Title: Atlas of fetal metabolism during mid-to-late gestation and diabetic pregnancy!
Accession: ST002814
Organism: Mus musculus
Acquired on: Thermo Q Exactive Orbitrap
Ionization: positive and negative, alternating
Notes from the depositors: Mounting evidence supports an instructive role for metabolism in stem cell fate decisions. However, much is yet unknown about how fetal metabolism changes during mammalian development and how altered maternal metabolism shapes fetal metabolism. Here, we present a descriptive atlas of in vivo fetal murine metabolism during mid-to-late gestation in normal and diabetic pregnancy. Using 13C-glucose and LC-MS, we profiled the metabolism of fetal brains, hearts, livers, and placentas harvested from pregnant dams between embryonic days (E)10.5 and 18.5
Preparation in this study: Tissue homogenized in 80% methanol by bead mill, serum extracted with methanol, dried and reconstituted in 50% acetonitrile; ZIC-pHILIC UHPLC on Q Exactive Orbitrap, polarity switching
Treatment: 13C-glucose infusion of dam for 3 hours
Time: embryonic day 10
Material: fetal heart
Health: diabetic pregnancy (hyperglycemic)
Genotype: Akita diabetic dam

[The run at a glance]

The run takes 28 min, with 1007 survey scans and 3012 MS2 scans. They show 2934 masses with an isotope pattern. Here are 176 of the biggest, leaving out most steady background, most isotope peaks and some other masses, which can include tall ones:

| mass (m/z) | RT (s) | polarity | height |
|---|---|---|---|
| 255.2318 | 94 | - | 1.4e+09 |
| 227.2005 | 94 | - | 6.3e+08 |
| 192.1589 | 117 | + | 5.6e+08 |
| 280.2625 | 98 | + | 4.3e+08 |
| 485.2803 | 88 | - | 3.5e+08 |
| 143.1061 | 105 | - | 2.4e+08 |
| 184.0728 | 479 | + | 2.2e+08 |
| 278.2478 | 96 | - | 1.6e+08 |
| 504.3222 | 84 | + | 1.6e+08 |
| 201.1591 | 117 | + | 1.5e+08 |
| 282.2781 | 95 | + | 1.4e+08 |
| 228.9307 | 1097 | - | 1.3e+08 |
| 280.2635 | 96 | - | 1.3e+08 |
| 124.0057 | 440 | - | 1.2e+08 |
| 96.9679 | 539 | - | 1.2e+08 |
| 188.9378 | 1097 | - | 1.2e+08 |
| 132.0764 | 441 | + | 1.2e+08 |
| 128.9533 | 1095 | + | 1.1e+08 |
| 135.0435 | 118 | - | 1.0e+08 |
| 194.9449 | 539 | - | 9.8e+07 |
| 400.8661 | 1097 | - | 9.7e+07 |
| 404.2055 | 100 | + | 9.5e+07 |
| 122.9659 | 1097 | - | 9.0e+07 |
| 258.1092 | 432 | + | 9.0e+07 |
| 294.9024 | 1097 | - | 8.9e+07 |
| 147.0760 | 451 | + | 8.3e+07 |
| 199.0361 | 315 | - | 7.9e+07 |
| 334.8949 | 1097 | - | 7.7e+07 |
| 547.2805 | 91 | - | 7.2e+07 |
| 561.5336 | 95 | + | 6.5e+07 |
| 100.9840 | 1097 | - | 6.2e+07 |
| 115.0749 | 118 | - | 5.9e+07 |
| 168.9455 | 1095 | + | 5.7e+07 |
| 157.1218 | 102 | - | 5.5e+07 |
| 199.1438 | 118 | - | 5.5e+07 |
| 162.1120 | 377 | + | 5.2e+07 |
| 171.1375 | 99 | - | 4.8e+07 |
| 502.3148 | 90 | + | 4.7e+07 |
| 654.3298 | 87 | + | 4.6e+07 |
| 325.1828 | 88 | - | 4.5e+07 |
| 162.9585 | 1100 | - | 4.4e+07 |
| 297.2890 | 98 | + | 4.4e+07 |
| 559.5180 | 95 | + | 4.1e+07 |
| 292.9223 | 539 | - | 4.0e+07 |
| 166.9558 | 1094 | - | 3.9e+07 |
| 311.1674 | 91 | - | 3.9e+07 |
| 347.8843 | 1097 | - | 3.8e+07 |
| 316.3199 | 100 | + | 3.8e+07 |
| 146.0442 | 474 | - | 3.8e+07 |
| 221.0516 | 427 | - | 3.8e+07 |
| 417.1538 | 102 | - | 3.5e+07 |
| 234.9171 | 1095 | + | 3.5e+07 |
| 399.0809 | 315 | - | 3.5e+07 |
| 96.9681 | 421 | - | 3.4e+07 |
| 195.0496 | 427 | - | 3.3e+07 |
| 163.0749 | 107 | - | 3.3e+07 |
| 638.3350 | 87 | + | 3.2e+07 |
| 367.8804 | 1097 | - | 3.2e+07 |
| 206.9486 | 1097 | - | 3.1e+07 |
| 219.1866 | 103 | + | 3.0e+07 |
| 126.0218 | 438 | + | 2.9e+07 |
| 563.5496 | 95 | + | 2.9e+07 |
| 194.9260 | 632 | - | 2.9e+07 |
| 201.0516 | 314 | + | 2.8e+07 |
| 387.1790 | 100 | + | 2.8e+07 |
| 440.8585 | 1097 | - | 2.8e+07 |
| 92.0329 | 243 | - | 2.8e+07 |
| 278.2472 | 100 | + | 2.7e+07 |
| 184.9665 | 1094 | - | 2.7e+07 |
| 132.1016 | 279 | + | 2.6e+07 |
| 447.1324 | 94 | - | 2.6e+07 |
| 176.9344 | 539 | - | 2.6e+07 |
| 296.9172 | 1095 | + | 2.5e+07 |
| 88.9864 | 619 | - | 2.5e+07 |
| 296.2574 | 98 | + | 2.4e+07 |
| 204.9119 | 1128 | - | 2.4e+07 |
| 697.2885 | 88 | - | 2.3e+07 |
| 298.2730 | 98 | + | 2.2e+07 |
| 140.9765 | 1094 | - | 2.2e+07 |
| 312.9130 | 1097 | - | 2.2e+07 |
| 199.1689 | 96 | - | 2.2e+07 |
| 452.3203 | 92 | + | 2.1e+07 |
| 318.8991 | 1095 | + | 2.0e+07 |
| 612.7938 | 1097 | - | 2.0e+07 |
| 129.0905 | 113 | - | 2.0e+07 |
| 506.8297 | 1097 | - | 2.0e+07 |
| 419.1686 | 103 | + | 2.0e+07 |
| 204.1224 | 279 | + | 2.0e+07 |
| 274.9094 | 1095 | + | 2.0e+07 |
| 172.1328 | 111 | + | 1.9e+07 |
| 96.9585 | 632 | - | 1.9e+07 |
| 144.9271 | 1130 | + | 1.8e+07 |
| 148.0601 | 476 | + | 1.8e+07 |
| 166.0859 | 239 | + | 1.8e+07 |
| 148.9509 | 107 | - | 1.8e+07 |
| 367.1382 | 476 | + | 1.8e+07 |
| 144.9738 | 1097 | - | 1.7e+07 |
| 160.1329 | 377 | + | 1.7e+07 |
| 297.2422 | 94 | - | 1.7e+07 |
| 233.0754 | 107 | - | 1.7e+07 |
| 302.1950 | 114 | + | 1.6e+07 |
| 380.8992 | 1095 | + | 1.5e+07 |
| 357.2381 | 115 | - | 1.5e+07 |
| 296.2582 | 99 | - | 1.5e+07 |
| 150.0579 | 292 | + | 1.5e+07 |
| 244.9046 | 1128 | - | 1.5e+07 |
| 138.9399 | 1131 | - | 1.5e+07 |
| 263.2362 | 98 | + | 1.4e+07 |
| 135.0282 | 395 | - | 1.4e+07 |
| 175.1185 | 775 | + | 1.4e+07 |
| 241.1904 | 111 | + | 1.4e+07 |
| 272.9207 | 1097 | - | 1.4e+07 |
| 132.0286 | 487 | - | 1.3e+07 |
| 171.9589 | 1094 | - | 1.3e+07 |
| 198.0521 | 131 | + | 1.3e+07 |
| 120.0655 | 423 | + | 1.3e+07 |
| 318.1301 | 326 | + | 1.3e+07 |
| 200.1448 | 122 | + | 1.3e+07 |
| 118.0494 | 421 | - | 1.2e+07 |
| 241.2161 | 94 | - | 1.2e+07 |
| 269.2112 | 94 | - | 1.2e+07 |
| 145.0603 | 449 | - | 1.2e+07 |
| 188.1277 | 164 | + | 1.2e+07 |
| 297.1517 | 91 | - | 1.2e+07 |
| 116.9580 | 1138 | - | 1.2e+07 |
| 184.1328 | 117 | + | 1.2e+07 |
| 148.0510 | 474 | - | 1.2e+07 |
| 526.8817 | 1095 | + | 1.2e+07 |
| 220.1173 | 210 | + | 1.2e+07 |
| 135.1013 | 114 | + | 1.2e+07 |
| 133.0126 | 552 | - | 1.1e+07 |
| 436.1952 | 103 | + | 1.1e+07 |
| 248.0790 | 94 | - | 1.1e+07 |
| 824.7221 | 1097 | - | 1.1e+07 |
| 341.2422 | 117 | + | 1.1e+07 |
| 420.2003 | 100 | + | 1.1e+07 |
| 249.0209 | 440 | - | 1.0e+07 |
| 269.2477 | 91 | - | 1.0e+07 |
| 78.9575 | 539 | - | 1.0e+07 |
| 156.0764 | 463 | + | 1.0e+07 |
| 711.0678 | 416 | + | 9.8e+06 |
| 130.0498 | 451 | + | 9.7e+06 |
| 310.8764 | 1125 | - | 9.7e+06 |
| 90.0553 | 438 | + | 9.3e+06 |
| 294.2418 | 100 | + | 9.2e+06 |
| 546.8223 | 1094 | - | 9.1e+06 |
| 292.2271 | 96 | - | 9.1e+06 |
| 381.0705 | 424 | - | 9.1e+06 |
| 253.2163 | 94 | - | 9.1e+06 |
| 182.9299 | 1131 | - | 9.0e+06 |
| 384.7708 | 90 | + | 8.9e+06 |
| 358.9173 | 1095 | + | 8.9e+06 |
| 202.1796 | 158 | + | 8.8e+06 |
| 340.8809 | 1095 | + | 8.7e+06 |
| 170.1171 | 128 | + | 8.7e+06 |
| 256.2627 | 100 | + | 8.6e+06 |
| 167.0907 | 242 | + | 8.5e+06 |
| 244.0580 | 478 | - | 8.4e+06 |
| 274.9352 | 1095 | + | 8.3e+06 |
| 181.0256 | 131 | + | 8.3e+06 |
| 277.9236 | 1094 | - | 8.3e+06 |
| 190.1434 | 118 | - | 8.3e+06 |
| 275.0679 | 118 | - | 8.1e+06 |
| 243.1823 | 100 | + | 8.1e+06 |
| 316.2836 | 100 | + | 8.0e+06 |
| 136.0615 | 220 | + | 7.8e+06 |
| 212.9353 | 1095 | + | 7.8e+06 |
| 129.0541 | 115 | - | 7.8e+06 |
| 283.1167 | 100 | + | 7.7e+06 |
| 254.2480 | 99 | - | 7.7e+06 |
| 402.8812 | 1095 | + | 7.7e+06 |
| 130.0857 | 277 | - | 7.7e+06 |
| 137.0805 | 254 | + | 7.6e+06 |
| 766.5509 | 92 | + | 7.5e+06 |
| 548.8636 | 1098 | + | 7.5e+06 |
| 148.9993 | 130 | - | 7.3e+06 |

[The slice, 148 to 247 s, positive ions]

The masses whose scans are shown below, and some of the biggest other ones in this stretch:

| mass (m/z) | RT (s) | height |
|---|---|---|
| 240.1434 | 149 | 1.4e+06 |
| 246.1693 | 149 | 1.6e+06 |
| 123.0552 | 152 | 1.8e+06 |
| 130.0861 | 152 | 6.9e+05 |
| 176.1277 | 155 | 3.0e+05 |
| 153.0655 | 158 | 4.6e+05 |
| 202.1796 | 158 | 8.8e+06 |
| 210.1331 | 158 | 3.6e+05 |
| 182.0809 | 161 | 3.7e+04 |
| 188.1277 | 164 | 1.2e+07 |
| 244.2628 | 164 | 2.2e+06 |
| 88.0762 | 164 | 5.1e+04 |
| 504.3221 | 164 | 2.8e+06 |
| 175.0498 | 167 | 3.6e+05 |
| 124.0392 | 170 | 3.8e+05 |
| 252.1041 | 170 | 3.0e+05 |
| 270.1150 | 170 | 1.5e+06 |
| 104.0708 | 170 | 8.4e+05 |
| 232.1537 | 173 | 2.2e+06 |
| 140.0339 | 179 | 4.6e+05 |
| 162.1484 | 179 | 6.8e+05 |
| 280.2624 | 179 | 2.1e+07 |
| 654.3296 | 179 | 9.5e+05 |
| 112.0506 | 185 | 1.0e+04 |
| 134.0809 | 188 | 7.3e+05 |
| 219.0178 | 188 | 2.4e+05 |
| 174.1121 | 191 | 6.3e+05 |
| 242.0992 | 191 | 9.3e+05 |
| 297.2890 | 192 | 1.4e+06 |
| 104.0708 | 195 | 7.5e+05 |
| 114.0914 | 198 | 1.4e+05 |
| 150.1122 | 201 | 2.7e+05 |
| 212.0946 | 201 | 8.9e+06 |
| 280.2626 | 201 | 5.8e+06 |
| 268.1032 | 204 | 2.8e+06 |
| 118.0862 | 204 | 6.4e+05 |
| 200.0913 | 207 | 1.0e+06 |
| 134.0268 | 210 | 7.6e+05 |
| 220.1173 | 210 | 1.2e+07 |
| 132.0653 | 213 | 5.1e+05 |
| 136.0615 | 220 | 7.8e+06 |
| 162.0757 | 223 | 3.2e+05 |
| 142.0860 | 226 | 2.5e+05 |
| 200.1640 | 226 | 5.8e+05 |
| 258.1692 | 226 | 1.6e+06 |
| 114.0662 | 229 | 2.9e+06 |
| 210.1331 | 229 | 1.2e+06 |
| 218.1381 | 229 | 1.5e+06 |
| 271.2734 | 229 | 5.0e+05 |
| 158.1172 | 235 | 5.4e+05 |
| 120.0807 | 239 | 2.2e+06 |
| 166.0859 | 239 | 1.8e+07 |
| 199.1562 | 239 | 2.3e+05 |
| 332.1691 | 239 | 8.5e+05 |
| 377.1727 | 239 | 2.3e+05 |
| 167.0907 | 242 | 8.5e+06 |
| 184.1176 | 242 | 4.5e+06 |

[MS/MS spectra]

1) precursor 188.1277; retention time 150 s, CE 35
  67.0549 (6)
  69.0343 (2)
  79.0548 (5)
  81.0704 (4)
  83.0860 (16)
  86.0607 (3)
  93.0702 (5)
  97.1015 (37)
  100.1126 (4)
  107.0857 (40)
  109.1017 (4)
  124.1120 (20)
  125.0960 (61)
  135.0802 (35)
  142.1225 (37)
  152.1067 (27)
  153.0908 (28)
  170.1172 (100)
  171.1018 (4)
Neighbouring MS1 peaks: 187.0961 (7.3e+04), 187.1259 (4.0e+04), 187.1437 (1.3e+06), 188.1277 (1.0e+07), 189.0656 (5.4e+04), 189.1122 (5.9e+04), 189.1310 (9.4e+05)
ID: [M+H]+ of C9H17NO3; best candidate, uncertain: 9-amino-9-oxononanoic acid, NC(=O)CCCCCCCC(=O)O. Class: Fatty Acyls.
Peak formulas, by exact mass: 171.1018 C9H15O3+ loss of NH3 | 170.1172 C9H16NO2+ loss of H2O | 153.0908 C9H13O2+ loss of H2O + NH3 | 152.1067 C9H14NO+ loss of 2 H2O | 142.1225 C8H16NO+ loss of CH2O2 | 135.0802 C9H11O+ loss of 2 H2O + NH3 | 125.0960 C8H13O+ loss of CH5NO2 | 124.1120 C8H14N+ loss of CH2O2 + H2O | 107.0857 C8H11+ | 97.1015 C7H13+ loss of C2H5NO3 | 93.0702 C7H9+ | 83.0860 C6H11+ loss of C3H7NO3 | 79.0548 C6H7+ | 67.0549 C5H7+ loss of C4H11NO3
Ranked candidates for C9H17NO3 [M+H]+: 9-amino-9-oxononanoic acid, NC(=O)CCCCCCCC(=O)O, p=53% | 8-amino-7-oxononanoic acid, CC(N)C(=O)CCCCCC(=O)O, p=7% | 8-amino-2-methyl-8-oxooctanoic acid, CC(CCCCCC(N)=O)C(=O)O, p=5% | something else, p=35%

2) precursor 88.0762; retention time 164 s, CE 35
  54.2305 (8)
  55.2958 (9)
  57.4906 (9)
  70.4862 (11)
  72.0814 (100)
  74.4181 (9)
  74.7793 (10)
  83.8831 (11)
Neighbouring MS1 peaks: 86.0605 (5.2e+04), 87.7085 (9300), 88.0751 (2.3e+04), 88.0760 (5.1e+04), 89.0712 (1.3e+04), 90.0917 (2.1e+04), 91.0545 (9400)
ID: Tentative composition C4H10NO+.

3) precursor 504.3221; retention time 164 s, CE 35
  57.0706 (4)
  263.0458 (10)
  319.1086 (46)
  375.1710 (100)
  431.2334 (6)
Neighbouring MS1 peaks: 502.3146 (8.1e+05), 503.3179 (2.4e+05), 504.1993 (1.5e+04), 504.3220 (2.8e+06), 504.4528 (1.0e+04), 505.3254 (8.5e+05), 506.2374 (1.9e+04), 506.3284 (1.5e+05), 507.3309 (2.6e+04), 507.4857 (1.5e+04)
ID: [M+NH4]+ of C29H43O4P; best candidate, uncertain: CC(C)(C)c1cc2c(c(C(C)(C)C)c1)OP(=O)(O)Oc1c(cc(C(C)(C)C)cc1C(C)(C)C)C2.
Peak formulas, by exact mass: 431.2334 C25H36O4P+ loss of C4H11N | 375.1710 C21H28O4P+ loss of C8H19N | 319.1086 C17H20O4P+ loss of C12H27N | 263.0458 C13H12O4P+ | 57.0706 C4H9+
Ranked candidates for C29H43O4P [M+NH4]+: CC(C)(C)c1cc2c(c(C(C)(C)C)c1)OP(=O)(O)Oc1c(cc(C(C)(C)C)cc1C(C)(C)C)C2, p=62% | something else, p=38%

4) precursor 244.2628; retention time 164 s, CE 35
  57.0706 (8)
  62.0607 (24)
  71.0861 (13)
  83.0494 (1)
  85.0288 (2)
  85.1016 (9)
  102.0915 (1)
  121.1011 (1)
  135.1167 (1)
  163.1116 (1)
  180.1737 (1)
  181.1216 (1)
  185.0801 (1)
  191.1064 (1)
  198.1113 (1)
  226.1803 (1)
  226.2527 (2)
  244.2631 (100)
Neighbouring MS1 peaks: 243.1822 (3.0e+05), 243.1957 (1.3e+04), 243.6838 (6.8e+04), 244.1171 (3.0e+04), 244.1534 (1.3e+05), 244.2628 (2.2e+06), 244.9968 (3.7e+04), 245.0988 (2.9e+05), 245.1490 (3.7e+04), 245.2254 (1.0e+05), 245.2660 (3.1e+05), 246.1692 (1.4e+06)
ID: C15H34NO+; most likely C15H33NO as [M+H]+. No structure assigned.
Peak formulas, by exact mass: 244.2631 precursor | 226.2527 C15H32N+ loss of H2O | 85.1016 C6H13+ loss of C9H21NO | 71.0861 C5H11+ loss of C10H23NO | 62.0607 C2H8NO+ loss of C13H26 | 57.0706 C4H9+ loss of C11H25NO
Ranked candidates for C15H33NO [M+H]+: 2-(tridecan-2-ylamino)ethanol, CCCCCCCCCCCC(C)NCCO, p=15% | something else, p=85%

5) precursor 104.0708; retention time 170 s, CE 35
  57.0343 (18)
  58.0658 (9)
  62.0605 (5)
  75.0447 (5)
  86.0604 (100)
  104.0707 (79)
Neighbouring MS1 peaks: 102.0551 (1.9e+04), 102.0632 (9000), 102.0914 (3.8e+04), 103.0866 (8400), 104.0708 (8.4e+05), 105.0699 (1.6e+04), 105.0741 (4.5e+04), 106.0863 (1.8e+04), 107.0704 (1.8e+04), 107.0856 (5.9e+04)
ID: [M+H]+ of C4H9NO2; a weak lead is 3-aminoisobutanoic acid, CC(CN)C(=O)O or something close to it.
Peak formulas, by exact mass: 104.0707 precursor | 86.0604 C4H8NO+ loss of H2O | 75.0447 C3H7O2+ loss of CH3N | 62.0605 C2H8NO+ loss of C2H2O | 58.0658 C3H8N+ loss of CH2O2 | 57.0343 C3H5O+ loss of CH5NO
Ranked candidates for C4H9NO2 [M+H]+: 3-aminoisobutanoic acid, CC(CN)C(=O)O, p=40% | something else, p=60%

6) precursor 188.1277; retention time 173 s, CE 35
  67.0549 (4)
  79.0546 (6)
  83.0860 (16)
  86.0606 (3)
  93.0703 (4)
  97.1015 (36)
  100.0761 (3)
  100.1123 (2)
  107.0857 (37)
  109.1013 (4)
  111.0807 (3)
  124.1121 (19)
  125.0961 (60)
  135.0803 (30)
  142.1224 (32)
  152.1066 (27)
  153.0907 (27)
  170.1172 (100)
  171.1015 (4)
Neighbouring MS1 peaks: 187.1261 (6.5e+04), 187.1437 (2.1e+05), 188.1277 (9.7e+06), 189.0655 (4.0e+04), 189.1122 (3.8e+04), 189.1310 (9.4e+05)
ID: [M+H]+ of C9H17NO3; best candidate, uncertain: 9-amino-9-oxononanoic acid, NC(=O)CCCCCCCC(=O)O. Class: Fatty Acyls.
Peak formulas, by exact mass: 170.1172 C9H16NO2+ loss of H2O | 153.0907 C9H13O2+ loss of H2O + NH3 | 152.1066 C9H14NO+ loss of 2 H2O | 142.1224 C8H16NO+ loss of CH2O2 | 135.0803 C9H11O+ loss of 2 H2O + NH3 | 125.0961 C8H13O+ loss of CH5NO2 | 124.1121 C8H14N+ loss of CH2O2 + H2O | 109.1013 C8H13+ loss of CH5NO3 | 107.0857 C8H11+ | 97.1015 C7H13+ loss of C2H5NO3 | 93.0703 C7H9+ | 83.0860 C6H11+ loss of C3H7NO3 | 79.0546 C6H7+ | 67.0549 C5H7+ loss of C4H11NO3
Ranked candidates for C9H17NO3 [M+H]+: 9-amino-9-oxononanoic acid, NC(=O)CCCCCCCC(=O)O, p=53% | 8-amino-7-oxononanoic acid, CC(N)C(=O)CCCCCC(=O)O, p=7% | 8-amino-2-methyl-8-oxooctanoic acid, CC(CCCCCC(N)=O)C(=O)O, p=5% | something else, p=35%

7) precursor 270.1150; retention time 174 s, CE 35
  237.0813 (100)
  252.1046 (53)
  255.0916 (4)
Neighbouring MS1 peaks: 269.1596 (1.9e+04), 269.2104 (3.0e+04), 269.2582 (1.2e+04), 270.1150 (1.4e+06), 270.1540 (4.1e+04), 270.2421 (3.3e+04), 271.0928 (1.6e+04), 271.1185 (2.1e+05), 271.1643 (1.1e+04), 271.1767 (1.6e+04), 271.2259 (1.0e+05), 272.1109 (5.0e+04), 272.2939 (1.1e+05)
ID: Mass differences fit H2O to 252.1046. Ranked ion formulas (unconfirmed): C13H20NO3S+ 0.88. If right, neutral C13H19NO3S, [M+H]+. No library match.

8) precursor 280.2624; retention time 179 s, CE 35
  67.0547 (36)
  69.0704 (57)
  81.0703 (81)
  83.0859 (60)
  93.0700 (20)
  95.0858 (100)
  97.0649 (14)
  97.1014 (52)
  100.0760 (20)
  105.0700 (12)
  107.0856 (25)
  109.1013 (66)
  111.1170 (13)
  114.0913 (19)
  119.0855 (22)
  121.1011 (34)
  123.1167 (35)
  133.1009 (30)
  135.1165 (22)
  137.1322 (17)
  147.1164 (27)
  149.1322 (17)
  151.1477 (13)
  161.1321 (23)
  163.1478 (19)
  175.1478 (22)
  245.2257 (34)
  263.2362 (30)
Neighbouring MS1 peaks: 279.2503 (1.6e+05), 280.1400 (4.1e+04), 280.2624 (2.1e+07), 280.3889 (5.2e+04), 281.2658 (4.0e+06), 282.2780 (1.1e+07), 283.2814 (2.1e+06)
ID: A weak lead: FA 18:2 amide, C18H33NO, [M+H]+.
Peak formulas, by exact mass: 263.2362 C18H31O+ loss of NH3 | 245.2257 C18H29+ loss of H2O + NH3 | 163.1478 C12H19+ loss of C6H15NO | 151.1477 C11H19+ loss of C7H15NO | 149.1322 C11H17+ loss of C7H17NO | 147.1164 C11H15+ | 137.1322 C10H17+ loss of C8H17NO | 135.1165 C10H15+ loss of C8H19NO | 133.1009 C10H13+ | 123.1167 C9H15+ loss of C9H19NO | 121.1011 C9H13+ loss of C9H21NO | 119.0855 C9H11+ | 114.0913 C6H12NO+ loss of C12H22 | 111.1170 C8H15+ loss of C10H19NO | 109.1013 C8H13+ loss of C10H21NO | 107.0856 C8H11+ loss of C10H23NO | 105.0700 C8H9+ | 100.0760 C5H10NO+ loss of C13H24 | 97.1014 C7H13+ loss of C11H21NO | 97.0649 C6H9O+ loss of C12H25N | 95.0858 C7H11+ loss of C11H23NO | 93.0700 C7H9+ loss of C11H25NO | 83.0859 C6H11+ loss of C12H23NO | 81.0703 C6H9+ loss of C12H25NO | 69.0704 C5H9+ | 67.0547 C5H7+

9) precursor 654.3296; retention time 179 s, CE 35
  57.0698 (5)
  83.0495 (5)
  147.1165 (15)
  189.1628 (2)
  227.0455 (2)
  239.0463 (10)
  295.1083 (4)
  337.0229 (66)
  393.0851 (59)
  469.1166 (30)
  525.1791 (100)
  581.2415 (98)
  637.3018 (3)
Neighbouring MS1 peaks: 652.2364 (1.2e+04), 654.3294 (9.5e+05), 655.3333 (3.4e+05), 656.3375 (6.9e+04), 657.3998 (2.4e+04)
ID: [M+NH4]+ of C33H50O8P2, probably CC(C)(C)c1ccc(OP2(=O)OCC3(CO2)COP(=O)(Oc2ccc(C(C)(C)C)cc2C(C)(C)C)OC3)c(C(C)(C)C)c1. Class: Organic phosphoric acids and derivatives.
Peak formulas, by exact mass: 581.2415 C29H43O8P2+ loss of C4H11N | 525.1791 C25H35O8P2+ loss of C8H19N | 469.1166 C21H27O8P2+ loss of C12H27N | 393.0851 C15H23O8P2+ | 337.0229 C11H15O8P2+ | 239.0463 C11H12O4P+ | 147.1165 C11H15+ | 83.0495 C5H7O+ | 57.0698 C4H9+
Ranked candidates for C33H50O8P2 [M+NH4]+: CC(C)(C)c1ccc(OP2(=O)OCC3(CO2)COP(=O)(Oc2ccc(C(C)(C)C)cc2C(C)(C)C)OC3)c(C(C)(C)C)c1, p=72% | something else, p=28%

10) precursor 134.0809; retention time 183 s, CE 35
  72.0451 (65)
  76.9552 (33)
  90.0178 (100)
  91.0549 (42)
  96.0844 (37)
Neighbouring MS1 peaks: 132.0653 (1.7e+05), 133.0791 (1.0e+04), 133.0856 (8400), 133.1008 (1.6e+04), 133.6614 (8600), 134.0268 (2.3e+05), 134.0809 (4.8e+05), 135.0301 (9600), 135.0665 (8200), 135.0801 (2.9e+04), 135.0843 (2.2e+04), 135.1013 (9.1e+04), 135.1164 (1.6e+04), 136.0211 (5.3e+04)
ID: Ion formula C5H12NO3+; adduct and structure open.
Peak formulas, by exact mass: 90.0178 C2H4NO3+ loss of C3H8 | 72.0451 C3H6NO+ loss of C2H6O2

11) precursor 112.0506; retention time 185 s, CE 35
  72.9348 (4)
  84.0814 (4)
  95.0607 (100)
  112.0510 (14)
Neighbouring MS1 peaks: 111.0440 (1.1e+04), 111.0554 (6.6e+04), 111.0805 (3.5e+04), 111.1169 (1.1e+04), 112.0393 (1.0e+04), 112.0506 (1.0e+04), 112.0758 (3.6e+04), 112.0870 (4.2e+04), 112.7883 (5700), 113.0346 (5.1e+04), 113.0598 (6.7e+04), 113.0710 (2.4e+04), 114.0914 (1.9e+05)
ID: Ion formula C4H6N3O+; adduct and structure open. A better scan would help confirm this. Some main peaks are unassigned, so the spectrum may be mixed. The spectrum may be mixed.

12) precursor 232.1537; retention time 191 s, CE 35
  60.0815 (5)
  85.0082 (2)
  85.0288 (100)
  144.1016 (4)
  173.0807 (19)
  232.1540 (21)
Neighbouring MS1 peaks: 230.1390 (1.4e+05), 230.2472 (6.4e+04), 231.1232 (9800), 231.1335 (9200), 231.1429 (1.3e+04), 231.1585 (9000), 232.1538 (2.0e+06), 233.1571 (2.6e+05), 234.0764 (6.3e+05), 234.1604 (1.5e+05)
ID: acylcarnitine; CAR 4:0; C11H21NO4; [M+H]+. Branching and the place of the chain on the backbone are not determined.
Peak formulas, by exact mass: 232.1540 precursor | 173.0807 C8H13O4+ loss of C3H9N | 144.1016 C7H14NO2+ loss of C4H8O2 | 85.0288 C4H5O2+ loss of C7H17NO2 | 60.0815 C3H10N+ loss of C8H12O4

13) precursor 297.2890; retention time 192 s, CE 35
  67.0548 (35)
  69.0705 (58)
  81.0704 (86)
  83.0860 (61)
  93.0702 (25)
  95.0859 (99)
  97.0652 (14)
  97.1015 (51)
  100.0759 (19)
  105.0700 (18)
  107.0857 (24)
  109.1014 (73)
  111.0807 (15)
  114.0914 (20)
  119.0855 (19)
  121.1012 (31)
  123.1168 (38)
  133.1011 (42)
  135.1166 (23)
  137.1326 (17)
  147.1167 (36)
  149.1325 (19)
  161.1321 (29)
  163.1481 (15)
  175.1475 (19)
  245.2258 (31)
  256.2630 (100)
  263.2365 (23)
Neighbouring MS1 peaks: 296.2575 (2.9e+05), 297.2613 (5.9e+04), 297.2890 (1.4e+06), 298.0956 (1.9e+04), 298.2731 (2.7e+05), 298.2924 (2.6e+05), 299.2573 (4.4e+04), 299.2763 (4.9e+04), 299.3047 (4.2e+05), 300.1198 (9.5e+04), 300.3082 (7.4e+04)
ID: Ion formula C18H37N2O+; adduct and structure open. Another ion of the same compound would help confirm this.
Peak formulas, by exact mass: 256.2630 C16H34NO+ loss of C2H3N | 163.1481 C12H19+ | 161.1321 C12H17+ | 149.1325 C11H17+ | 147.1167 C11H15+ | 137.1326 C10H17+ loss of C8H20N2O | 135.1166 C10H15+ | 133.1011 C10H13+ | 123.1168 C9H15+ loss of C9H22N2O | 121.1012 C9H13+ | 119.0855 C9H11+ | 114.0914 C6H12NO+ loss of C12H25N | 111.0807 C7H11O+ loss of C11H26N2 | 109.1014 C8H13+ loss of C10H24N2O | 107.0857 C8H11+ | 105.0700 C8H9+ | 100.0759 C5H10NO+ loss of C13H27N | 97.1015 C7H13+ | 97.0652 C6H9O+ | 95.0859 C7H11+ | 93.0702 C7H9+ | 83.0860 C6H11+ | 81.0704 C6H9+ | 69.0705 C5H9+ | 67.0548 C5H7+

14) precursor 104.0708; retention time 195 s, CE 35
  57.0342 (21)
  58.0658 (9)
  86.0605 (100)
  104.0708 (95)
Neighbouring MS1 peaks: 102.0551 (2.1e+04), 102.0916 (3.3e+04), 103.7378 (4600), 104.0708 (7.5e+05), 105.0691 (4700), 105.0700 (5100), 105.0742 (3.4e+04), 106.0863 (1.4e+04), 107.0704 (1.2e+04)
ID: [M+H]+ of C4H9NO2; a weak lead is 3-aminoisobutanoic acid, CC(CN)C(=O)O or something close to it.
Peak formulas, by exact mass: 104.0708 precursor | 86.0605 C4H8NO+ loss of H2O | 58.0658 C3H8N+ loss of CH2O2 | 57.0342 C3H5O+ loss of CH5NO
Ranked candidates for C4H9NO2 [M+H]+: 3-aminoisobutanoic acid, CC(CN)C(=O)O, p=40% | something else, p=60%

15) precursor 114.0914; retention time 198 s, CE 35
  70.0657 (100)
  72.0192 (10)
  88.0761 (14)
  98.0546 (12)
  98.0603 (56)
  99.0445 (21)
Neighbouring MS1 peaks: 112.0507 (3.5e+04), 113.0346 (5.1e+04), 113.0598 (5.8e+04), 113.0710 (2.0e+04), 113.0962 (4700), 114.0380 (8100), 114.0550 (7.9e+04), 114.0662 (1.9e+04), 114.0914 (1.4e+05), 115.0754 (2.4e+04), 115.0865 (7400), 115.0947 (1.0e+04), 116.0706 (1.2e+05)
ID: C6H12NO+; most likely C6H11NO as [M+H]+. No structure assigned.
Peak formulas, by exact mass: 98.0603 C5H8NO+ loss of CH4 | 88.0761 C4H10NO+ loss of C2H2 | 70.0657 C4H8N+ loss of C2H4O
Ranked candidates for C6H13NO2 [M+H-H2O]+: 4-(2-Hydroxyethyl)morpholine, OCCN1CCOCC1, p=7% | Leucine, CC(C)CC(N)C(=O)O, p=5% | something else, p=88%

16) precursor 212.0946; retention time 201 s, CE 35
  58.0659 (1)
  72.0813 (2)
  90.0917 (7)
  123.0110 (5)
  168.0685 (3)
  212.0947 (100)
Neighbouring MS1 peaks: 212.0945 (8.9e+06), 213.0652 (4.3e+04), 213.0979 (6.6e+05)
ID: Ion formula C7H18NO4S+; adduct and structure open. Class: Organic sulfonic acids and derivatives.
Peak formulas, by exact mass: 212.0947 precursor | 168.0685 C5H14NO3S+ loss of C2H4O | 123.0110 C3H7O3S+ loss of C4H11NO | 90.0917 C4H12NO+ loss of C3H6O3S | 72.0813 C4H10N+ loss of C3H8O4S | 58.0659 C3H8N+ loss of C4H10O4S

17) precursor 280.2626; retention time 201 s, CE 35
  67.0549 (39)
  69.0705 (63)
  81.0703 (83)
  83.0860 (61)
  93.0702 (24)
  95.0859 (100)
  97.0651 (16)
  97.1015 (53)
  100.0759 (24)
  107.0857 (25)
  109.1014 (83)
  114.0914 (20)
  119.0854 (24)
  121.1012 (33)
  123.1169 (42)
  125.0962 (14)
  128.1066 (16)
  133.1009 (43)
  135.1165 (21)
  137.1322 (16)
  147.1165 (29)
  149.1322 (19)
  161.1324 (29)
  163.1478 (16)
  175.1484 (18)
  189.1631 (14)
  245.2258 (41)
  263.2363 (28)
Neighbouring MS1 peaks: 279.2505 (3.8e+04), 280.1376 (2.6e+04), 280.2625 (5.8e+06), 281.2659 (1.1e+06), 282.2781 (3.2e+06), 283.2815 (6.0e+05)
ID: A weak lead: FA 18:2 amide, C18H33NO, [M+H]+.
Peak formulas, by exact mass: 263.2363 C18H31O+ loss of NH3 | 245.2258 C18H29+ loss of H2O + NH3 | 163.1478 C12H19+ loss of C6H15NO | 149.1322 C11H17+ loss of C7H17NO | 147.1165 C11H15+ | 137.1322 C10H17+ loss of C8H17NO | 135.1165 C10H15+ loss of C8H19NO | 133.1009 C10H13+ | 128.1066 C7H14NO+ loss of C11H20 | 125.0962 C8H13O+ loss of C10H21N | 123.1169 C9H15+ loss of C9H19NO | 121.1012 C9H13+ loss of C9H21NO | 119.0854 C9H11+ | 114.0914 C6H12NO+ loss of C12H22 | 109.1014 C8H13+ loss of C10H21NO | 107.0857 C8H11+ loss of C10H23NO | 100.0759 C5H10NO+ loss of C13H24 | 97.1015 C7H13+ loss of C11H21NO | 97.0651 C6H9O+ loss of C12H25N | 95.0859 C7H11+ loss of C11H23NO | 93.0702 C7H9+ loss of C11H25NO | 83.0860 C6H11+ loss of C12H23NO | 81.0703 C6H9+ loss of C12H25NO | 69.0705 C5H9+ | 67.0549 C5H7+

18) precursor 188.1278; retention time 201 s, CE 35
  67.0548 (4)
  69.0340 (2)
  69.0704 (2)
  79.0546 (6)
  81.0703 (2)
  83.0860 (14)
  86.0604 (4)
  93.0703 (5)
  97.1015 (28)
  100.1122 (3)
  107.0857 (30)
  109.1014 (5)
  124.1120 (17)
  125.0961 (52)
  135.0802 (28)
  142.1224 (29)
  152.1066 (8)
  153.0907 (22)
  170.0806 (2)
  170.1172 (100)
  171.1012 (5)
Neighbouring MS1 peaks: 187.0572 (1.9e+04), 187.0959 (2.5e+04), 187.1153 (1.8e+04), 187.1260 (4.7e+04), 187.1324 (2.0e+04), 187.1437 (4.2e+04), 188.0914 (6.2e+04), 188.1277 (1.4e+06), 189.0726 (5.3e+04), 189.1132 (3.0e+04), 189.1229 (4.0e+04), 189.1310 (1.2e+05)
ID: [M+H]+ of C9H17NO3; best candidate, uncertain: 9-amino-9-oxononanoic acid, NC(=O)CCCCCCCC(=O)O. Class: Fatty Acyls.
Peak formulas, by exact mass: 171.1012 C9H15O3+ loss of NH3 | 170.1172 C9H16NO2+ loss of H2O | 153.0907 C9H13O2+ loss of H2O + NH3 | 152.1066 C9H14NO+ loss of 2 H2O | 142.1224 C8H16NO+ loss of CH2O2 | 135.0802 C9H11O+ loss of 2 H2O + NH3 | 125.0961 C8H13O+ loss of CH5NO2 | 124.1120 C8H14N+ loss of CH2O2 + H2O | 109.1014 C8H13+ loss of CH5NO3 | 107.0857 C8H11+ | 97.1015 C7H13+ loss of C2H5NO3 | 93.0703 C7H9+ | 83.0860 C6H11+ loss of C3H7NO3 | 79.0546 C6H7+ | 67.0548 C5H7+ loss of C4H11NO3
Ranked candidates for C9H17NO3 [M+H]+: 9-amino-9-oxononanoic acid, NC(=O)CCCCCCCC(=O)O, p=53% | 8-amino-7-oxononanoic acid, CC(N)C(=O)CCCCCC(=O)O, p=7% | 8-amino-2-methyl-8-oxooctanoic acid, CC(CCCCCC(N)=O)C(=O)O, p=5% | something else, p=35%

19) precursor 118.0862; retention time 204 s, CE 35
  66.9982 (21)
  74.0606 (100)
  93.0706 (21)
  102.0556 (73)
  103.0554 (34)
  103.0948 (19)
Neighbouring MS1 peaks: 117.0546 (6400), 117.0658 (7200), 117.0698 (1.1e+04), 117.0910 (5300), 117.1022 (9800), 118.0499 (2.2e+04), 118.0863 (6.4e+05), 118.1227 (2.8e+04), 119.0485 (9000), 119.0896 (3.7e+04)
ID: Ion formula C5H12NO2+; adduct and structure open.
Peak formulas, by exact mass: 102.0556 C4H8NO2+ loss of CH4 | 74.0606 C3H8NO+ loss of C2H4O

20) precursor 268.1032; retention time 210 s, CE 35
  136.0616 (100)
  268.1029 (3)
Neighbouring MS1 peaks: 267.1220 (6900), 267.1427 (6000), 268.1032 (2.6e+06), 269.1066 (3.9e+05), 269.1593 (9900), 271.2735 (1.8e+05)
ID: Ion formula C10H14N5O4+; adduct and structure open.
Peak formulas, by exact mass: 268.1029 precursor | 136.0616 C5H6N5+ loss of C5H8O4
Ranked candidates for C10H13N5O4 [M+H]+: Adenosine, Nc1ncnc2c1ncn2C1OC(CO)C(O)C1O, p=27% | 2-(hydroxymethyl)-5-(2-imino-1H-purin-9-yl)oxolane-3,4-diol, N=c1nc2c(c[nH]1)ncn2C1OC(CO)C(O)C1O, p=7% | something else, p=66%

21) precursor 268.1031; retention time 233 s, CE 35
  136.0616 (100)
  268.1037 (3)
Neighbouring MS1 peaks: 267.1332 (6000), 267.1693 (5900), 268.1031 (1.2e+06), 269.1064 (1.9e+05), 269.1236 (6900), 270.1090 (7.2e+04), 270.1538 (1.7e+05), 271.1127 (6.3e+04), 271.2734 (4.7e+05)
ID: Ion formula C10H14N5O4+; adduct and structure open.
Peak formulas, by exact mass: 268.1037 precursor | 136.0616 C5H6N5+ loss of C5H8O4
Ranked candidates for C10H13N5O4 [M+H]+: Adenosine, Nc1ncnc2c1ncn2C1OC(CO)C(O)C1O, p=27% | 2-(hydroxymethyl)-5-(2-imino-1H-purin-9-yl)oxolane-3,4-diol, N=c1nc2c(c[nH]1)ncn2C1OC(CO)C(O)C1O, p=7% | 2-(6-aminopurin-9-yl)-5-methoxyoxolane-3,4-diol, COC1OC(n2cnc3c(N)ncnc32)C(O)C1O, p=3% | something else, p=63%

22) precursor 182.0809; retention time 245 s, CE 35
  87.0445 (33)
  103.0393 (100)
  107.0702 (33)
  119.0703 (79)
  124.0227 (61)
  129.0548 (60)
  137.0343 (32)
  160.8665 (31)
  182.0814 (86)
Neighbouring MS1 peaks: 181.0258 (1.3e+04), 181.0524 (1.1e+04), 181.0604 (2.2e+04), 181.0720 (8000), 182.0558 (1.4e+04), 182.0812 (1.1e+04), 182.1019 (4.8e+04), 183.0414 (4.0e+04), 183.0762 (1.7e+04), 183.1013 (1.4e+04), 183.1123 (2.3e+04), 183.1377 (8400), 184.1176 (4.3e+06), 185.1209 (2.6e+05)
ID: Tentative composition C9H12NO3+. The spectrum may be mixed.

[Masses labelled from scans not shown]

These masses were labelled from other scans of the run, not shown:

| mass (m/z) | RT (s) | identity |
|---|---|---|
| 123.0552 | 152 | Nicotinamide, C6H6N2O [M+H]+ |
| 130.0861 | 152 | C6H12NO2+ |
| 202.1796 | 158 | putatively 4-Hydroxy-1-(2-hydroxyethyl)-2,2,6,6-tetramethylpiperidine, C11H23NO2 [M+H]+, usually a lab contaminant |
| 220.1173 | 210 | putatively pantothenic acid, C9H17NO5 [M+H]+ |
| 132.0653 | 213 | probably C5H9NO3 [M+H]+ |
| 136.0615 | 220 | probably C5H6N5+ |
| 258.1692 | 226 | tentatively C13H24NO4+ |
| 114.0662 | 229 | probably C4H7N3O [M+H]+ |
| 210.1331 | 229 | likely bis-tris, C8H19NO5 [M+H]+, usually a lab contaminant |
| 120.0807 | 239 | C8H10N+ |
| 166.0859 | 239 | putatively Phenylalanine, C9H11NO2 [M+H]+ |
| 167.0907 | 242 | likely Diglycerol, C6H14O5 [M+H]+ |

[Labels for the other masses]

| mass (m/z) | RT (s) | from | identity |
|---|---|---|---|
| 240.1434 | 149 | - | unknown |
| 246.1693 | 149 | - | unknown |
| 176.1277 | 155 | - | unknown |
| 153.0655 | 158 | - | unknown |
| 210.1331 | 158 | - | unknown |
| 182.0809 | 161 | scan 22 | tentatively C9H12NO3+ (the spectrum may be mixed) |
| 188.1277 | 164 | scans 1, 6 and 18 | tentatively 9-amino-9-oxononanoic acid, C9H17NO3 [M+H]+ |
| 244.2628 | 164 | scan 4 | probably C15H33NO [M+H]+ |
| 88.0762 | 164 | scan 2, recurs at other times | tentatively C4H10NO+ (perhaps background, or a peak's tail) |
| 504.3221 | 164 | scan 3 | tentatively CC(C)(C)c1cc2c(c(C(C)(C)C)c1)OP(=O)(O)Oc1c(cc(C(C)(C)C)cc1C(C)(C)C)C2, C29H43O4P [M+NH4]+, usually a lab contaminant |
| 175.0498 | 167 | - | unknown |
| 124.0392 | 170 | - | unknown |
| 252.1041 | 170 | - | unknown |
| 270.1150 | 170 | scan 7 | unknown |
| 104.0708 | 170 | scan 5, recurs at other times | tentatively 3-aminoisobutanoic acid or an isomer, C4H9NO2 [M+H]+ (perhaps background, or a peak's tail) |
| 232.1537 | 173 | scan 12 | CAR 4:0, C11H21NO4 [M+H]+ |
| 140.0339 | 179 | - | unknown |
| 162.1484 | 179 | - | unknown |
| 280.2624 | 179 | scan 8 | tentatively FA 18:2 amide, C18H33NO [M+H]+ |
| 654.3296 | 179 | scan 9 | likely CC(C)(C)c1ccc(OP2(=O)OCC3(CO2)COP(=O)(Oc2ccc(C(C)(C)C)cc2C(C)(C)C)OC3)c(C(C)(C)C)c1, C33H50O8P2 [M+NH4]+, usually a lab contaminant |
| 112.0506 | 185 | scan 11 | probably C4H6N3O+ (the spectrum may be mixed) |
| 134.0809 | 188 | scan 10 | C5H12NO3+ |
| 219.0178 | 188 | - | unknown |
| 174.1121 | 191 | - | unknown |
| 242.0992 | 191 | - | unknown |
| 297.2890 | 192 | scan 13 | probably C18H37N2O+ |
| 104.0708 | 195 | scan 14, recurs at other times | tentatively 3-aminoisobutanoic acid or an isomer, C4H9NO2 [M+H]+ (perhaps background, or a peak's tail) |
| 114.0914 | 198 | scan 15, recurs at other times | probably C6H11NO [M+H]+ (perhaps background, or a peak's tail) |
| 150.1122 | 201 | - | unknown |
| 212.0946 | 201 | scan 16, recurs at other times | C7H18NO4S+ (perhaps background, or a peak's tail) |
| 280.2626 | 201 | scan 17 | tentatively FA 18:2 amide, C18H33NO [M+H]+ |
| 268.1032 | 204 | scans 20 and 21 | C10H14N5O4+ |
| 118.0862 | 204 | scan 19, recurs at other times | C5H12NO2+ (perhaps background, or a peak's tail) |
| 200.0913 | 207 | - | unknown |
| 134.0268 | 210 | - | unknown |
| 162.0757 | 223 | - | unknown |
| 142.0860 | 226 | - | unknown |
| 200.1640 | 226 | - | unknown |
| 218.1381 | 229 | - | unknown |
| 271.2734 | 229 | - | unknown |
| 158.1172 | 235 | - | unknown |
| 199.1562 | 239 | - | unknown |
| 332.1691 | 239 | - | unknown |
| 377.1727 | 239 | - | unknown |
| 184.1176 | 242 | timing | probably [M+NH4]+ of the molecule that gives 167.0907 (likely Diglycerol) |

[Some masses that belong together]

- At 242 s, 2 masses probably come from one molecule, likely Diglycerol (C6H14O5): 167.0907 [M+H]+ and 184.1176 [M+NH4]+.